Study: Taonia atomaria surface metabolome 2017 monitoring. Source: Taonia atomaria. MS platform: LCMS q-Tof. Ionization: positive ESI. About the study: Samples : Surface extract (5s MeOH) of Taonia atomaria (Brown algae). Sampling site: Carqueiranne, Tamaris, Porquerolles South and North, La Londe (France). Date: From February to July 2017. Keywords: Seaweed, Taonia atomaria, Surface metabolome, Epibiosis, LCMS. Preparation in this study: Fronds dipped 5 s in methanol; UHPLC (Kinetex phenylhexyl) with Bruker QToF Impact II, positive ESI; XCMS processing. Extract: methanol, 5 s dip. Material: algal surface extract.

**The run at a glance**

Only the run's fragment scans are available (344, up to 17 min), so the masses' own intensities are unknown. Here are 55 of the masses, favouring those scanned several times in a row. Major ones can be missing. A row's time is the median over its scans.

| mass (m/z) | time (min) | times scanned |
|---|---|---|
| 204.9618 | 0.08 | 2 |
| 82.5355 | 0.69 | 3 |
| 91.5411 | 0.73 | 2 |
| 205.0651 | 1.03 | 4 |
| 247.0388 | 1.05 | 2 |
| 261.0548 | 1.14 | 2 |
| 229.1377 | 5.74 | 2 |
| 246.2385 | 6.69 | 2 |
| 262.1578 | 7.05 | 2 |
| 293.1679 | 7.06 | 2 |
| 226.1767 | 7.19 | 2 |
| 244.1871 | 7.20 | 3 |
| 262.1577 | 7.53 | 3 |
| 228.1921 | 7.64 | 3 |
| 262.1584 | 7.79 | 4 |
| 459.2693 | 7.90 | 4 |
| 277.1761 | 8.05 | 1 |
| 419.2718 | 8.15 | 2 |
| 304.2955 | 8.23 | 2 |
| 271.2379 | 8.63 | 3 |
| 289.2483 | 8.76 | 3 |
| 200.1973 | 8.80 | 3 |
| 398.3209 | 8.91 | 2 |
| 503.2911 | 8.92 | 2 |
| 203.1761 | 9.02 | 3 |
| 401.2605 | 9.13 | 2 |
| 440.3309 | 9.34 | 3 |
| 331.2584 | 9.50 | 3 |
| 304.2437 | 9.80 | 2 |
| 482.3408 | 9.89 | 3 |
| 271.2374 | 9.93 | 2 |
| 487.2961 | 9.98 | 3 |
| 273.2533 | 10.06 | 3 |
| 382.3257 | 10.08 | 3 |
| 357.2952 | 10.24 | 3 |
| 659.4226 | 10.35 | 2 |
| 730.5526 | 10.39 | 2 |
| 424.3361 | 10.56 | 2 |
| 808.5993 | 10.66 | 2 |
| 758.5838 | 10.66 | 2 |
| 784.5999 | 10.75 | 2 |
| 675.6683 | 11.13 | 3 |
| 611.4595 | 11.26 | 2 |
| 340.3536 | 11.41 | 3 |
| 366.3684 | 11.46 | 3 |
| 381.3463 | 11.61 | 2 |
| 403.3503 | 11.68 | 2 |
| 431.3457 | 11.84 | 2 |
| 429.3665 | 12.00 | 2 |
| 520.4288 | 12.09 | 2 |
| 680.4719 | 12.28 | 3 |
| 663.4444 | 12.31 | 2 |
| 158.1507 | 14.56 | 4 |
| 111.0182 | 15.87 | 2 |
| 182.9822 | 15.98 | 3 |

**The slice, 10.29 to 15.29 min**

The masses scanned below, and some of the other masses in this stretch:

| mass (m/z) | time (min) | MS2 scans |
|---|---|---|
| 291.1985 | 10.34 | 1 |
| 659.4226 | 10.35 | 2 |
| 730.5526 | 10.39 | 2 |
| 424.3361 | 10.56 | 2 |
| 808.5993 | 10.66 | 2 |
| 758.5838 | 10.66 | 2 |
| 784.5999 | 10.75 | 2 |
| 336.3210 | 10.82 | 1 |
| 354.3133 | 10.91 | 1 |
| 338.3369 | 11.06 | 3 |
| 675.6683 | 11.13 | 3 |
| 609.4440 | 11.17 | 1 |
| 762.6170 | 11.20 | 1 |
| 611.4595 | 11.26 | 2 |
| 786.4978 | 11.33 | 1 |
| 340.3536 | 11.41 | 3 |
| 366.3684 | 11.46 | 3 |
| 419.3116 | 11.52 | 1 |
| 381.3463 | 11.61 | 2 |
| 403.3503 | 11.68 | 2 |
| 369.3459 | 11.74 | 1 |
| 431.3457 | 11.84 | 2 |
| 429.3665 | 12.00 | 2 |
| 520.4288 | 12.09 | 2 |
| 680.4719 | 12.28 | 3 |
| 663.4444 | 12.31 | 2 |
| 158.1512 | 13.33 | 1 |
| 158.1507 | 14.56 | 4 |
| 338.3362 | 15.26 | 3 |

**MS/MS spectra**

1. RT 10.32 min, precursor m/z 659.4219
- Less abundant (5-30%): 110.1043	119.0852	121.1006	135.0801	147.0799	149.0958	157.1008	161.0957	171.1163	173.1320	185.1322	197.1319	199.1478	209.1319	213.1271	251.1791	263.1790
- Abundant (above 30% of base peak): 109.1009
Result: [M+H]+ of C42H58O6, probably Fucoxanthin, CC(=O)OC1CC(C)(C)C(=C=CC(C)=CC=CC(C)=CC=CC=C(C)C=CC=C(C)C(=O)CC23OC2(C)CC(O)CC3(C)C)C(C)(O)C1. Estimated probability 0.87.
Fragment ions: 109.1009 C8H13+; 119.0852 C9H11+; 121.1006 C9H13+; 135.0801 C9H11O+; 147.0799 C10H11O+; 149.0958 C10H13O+; 157.1008 C12H13+; 161.0957 C11H13O+; 171.1163 C13H15+; 173.1320 C13H17+; 185.1322 C14H17+; 197.1319 C15H17+; 199.1478 C15H19+; 209.1319 C16H17+; 213.1271 C15H17O+; 251.1791 C19H23+; 263.1790 C20H23+
Possible structures for C42H58O6 [M+H]+ (probability): Fucoxanthin, CC(=O)OC1CC(C)(C)C(=C=CC(C)=CC=CC(C)=CC=CC=C(C)C=CC=C(C)C(=O)CC23OC2(C)CC(O)CC3(C)C)C(C)(O)C1 (87%); not listed (13%)

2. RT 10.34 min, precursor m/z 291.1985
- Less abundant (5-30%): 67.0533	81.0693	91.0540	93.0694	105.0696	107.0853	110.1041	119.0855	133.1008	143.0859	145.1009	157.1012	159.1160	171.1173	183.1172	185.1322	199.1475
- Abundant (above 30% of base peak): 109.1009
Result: By mass alone: 91.0540 C7H7+, 81.0693 C6H9+, 67.0533 C5H7+.

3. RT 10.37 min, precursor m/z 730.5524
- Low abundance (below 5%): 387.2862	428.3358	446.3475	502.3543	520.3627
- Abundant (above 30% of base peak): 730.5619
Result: Composition C44H76NO7+; not identified further. Estimated probability 0.91. Class: Glycerolipids.
Fragment ions: 428.3358 C24H46NO5+; 446.3475 C24H48NO6+; 502.3543 C30H48NO5+; 520.3627 C30H50NO6+; 730.5619 C44H76NO7+ (precursor)

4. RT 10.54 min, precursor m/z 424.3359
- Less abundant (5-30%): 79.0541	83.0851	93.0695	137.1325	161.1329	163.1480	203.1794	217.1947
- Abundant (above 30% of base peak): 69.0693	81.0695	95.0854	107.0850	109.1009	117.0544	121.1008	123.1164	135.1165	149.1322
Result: Likely formula C25H42O4 ([M+NH4]+, ion C25H46NO4+). Estimated probability 0.96.
Fragment ions: 69.0693 C5H9+; 79.0541 C6H7+; 81.0695 C6H9+; 83.0851 C6H11+; 93.0695 C7H9+; 95.0854 C7H11+; 107.0850 C8H11+; 109.1009 C8H13+; 117.0544 C5H9O3+; 121.1008 C9H13+; 123.1164 C9H15+; 135.1165 C10H15+; 137.1325 C10H17+; 149.1322 C11H17+; 161.1329 C12H17+; 163.1480 C12H19+; 203.1794 C15H23+; 217.1947 C16H25+

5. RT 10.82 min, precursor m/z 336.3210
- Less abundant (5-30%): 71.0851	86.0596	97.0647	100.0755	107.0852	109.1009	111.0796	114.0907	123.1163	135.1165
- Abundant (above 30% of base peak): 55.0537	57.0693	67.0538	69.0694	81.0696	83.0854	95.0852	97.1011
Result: A weak lead: FA 22:2 amide, C22H41NO, [M+H]+. Estimated probability 0.90.
Fragment ions: 55.0537 C4H7+; 57.0693 C4H9+; 67.0538 C5H7+; 69.0694 C5H9+; 71.0851 C5H11+; 81.0696 C6H9+; 83.0854 C6H11+; 86.0596 C4H8NO+; 95.0852 C7H11+; 97.0647 C6H9O+; 97.1011 C7H13+; 100.0755 C5H10NO+; 107.0852 C8H11+; 109.1009 C8H13+; 111.0796 C7H11O+; 114.0907 C6H12NO+; 123.1163 C9H15+; 135.1165 C10H15+

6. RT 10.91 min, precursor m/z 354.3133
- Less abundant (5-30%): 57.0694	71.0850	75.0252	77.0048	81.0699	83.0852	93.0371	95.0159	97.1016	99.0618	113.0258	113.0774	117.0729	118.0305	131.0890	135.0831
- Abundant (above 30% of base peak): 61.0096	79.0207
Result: By mass alone: 97.1016 C7H13+, 83.0852 C6H11+, 81.0699 C6H9+, 71.0850 C5H11+, 57.0694 C4H9+.

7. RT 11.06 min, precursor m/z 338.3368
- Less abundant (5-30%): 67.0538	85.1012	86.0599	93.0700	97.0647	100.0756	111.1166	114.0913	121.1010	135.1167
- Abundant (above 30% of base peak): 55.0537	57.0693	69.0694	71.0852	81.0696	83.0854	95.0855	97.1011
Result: A weak lead: FA 22:1 amide, C22H43NO, [M+H]+. Estimated probability 0.51.
Fragment ions: 55.0537 C4H7+; 57.0693 C4H9+; 67.0538 C5H7+; 69.0694 C5H9+; 71.0852 C5H11+; 81.0696 C6H9+; 83.0854 C6H11+; 85.1012 C6H13+; 86.0599 C4H8NO+; 93.0700 C7H9+; 95.0855 C7H11+; 97.0647 C6H9O+; 97.1011 C7H13+; 100.0756 C5H10NO+; 111.1166 C8H15+; 114.0913 C6H12NO+; 121.1010 C9H13+; 135.1167 C10H15+

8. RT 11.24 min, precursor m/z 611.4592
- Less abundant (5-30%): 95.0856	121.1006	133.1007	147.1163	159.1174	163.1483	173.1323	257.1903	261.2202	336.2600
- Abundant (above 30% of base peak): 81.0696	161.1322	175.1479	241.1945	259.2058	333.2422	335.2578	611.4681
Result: Composition C39H63O5+; not identified further. Estimated probability 0.99.
Fragment ions: 81.0696 C6H9+; 95.0856 C7H11+; 121.1006 C9H13+; 133.1007 C10H13+; 147.1163 C11H15+; 159.1174 C12H15+; 161.1322 C12H17+; 163.1483 C12H19+; 173.1323 C13H17+; 175.1479 C13H19+; 241.1945 C18H25+; 257.1903 C18H25O+; 259.2058 C18H27O+; 261.2202 C18H29O+; 333.2422 C21H33O3+; 335.2578 C21H35O3+; 611.4681 C39H63O5+ (precursor)

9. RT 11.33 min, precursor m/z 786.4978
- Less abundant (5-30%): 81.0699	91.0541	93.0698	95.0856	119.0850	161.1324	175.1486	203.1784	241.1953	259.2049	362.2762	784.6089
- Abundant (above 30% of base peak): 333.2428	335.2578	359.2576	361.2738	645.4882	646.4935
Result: Level 3: PE 40:9 | C45H72NO8P | [M+H]+. Only the total of carbons and double bonds is known.
Fragment ions: 81.0699 C6H9+; 91.0541 C7H7+; 93.0698 C7H9+; 95.0856 C7H11+; 119.0850 C9H11+; 161.1324 C12H17+; 175.1486 C13H19+; 203.1784 C15H23+; 241.1953 C18H25+; 259.2049 C18H27O+; 333.2428 C21H33O3+; 335.2578 C21H35O3+; 359.2576 C23H35O3+; 361.2738 C23H37O3+; 645.4882 C43H65O4+

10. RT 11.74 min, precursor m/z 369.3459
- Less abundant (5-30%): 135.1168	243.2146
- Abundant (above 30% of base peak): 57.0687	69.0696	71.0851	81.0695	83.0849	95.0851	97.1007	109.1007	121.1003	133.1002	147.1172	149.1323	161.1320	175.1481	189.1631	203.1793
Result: Composition C27H45+; not identified further. Estimated probability 1.00.
Fragment ions: 69.0696 C5H9+; 71.0851 C5H11+; 81.0695 C6H9+; 83.0849 C6H11+; 95.0851 C7H11+; 97.1007 C7H13+; 109.1007 C8H13+; 121.1003 C9H13+; 133.1002 C10H13+; 135.1168 C10H15+; 147.1172 C11H15+; 149.1323 C11H17+; 161.1320 C12H17+; 175.1481 C13H19+; 189.1631 C14H21+; 203.1793 C15H23+
Possible structures (probability): Cholestan-3-One, CC(C)CCCC(C)C1CCC2C3CCC4CC(=O)CCC4(C)C3CCC12C as [M+H-H2O]+ (18%); 5-beta-cholestan-3-beta,6-beta-diol, CC(C)CCCC(C)C1CCC2C3CC(O)C4CC(O)CCC4(C)C3CCC12C as [M+H-2H2O]+ (7%); 5beta-cholestane-3alpha,7alpha-diol, CC(C)CCCC(C)C1CCC2C3C(O)CC4CC(O)CCC4(C)C3CCC12C as [M+H-2H2O]+ (6%); 5alpha-Hydroxycholesterol, CC(C)CCCC(C)C1CCC2C3CCC4(O)CC(O)CCC4(C)C3CCC12C as [M+H-2H2O]+ (6%); CC(C)CCCC(C)C1CCC2C3CCC4CC(O)CC(O)C4(C)C3CCC12C as [M+H-2H2O]+ (5%); not listed (58%)

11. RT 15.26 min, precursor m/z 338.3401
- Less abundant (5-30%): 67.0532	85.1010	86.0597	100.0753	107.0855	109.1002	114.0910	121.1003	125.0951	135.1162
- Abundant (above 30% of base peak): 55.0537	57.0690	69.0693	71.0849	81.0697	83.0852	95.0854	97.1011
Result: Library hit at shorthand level: FA 22:1 amide | C22H43NO | [M+H]+.
Fragment ions: 55.0537 C4H7+; 57.0690 C4H9+; 67.0532 C5H7+; 69.0693 C5H9+; 71.0849 C5H11+; 81.0697 C6H9+; 83.0852 C6H11+; 85.1010 C6H13+; 86.0597 C4H8NO+; 95.0854 C7H11+; 97.1011 C7H13+; 100.0753 C5H10NO+; 107.0855 C8H11+; 109.1002 C8H13+; 114.0910 C6H12NO+; 121.1003 C9H13+; 125.0951 C8H13O+; 135.1162 C10H15+

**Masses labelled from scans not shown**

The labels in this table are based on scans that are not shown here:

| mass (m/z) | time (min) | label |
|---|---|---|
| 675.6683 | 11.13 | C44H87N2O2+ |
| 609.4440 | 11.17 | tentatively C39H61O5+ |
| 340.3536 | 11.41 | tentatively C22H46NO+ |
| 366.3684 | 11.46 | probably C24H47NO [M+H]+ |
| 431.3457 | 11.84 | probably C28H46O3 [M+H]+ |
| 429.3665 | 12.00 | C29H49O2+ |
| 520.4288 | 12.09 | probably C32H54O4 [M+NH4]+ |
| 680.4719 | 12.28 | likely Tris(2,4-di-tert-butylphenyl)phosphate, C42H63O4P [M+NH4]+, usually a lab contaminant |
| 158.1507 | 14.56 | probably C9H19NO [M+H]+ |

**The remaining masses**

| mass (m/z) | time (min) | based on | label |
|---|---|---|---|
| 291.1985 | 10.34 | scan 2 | unlabelled |
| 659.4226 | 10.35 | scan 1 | likely Fucoxanthin, C42H58O6 [M+H]+ |
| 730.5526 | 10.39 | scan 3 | C44H76NO7+ |
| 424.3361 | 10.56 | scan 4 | probably C25H42O4 [M+NH4]+ |
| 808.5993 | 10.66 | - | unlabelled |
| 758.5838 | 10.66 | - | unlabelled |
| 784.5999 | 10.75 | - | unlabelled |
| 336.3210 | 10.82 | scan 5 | tentatively FA 22:2 amide, C22H41NO [M+H]+, usually a lab contaminant |
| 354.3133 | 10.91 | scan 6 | unlabelled |
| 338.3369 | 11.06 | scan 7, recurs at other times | tentatively FA 22:1 amide, C22H43NO [M+H]+, usually a lab contaminant (perhaps background, or a peak's tail) |
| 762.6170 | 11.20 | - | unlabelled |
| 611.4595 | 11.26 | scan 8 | C39H63O5+ |
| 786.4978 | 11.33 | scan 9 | PE 40:9, C45H72NO8P [M+H]+ |
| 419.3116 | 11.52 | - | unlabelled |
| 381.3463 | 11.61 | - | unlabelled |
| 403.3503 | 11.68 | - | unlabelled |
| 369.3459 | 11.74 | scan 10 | C27H45+ |
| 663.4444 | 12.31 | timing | probably [M+H]+ of the molecule that gives 680.4719 (likely Tris(2,4-di-tert-butylphenyl)phosphate), usually a lab contaminant |
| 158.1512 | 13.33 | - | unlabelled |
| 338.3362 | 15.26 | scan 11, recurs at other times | putatively FA 22:1 amide, C22H43NO [M+H]+, usually a lab contaminant (perhaps background, or a peak's tail) |

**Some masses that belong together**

- At 12.28 min, 2 masses probably come from one molecule, likely Tris(2,4-di-tert-butylphenyl)phosphate (C42H63O4P), usually a lab contaminant: 680.4719 [M+NH4]+ and 663.4444 [M+H]+.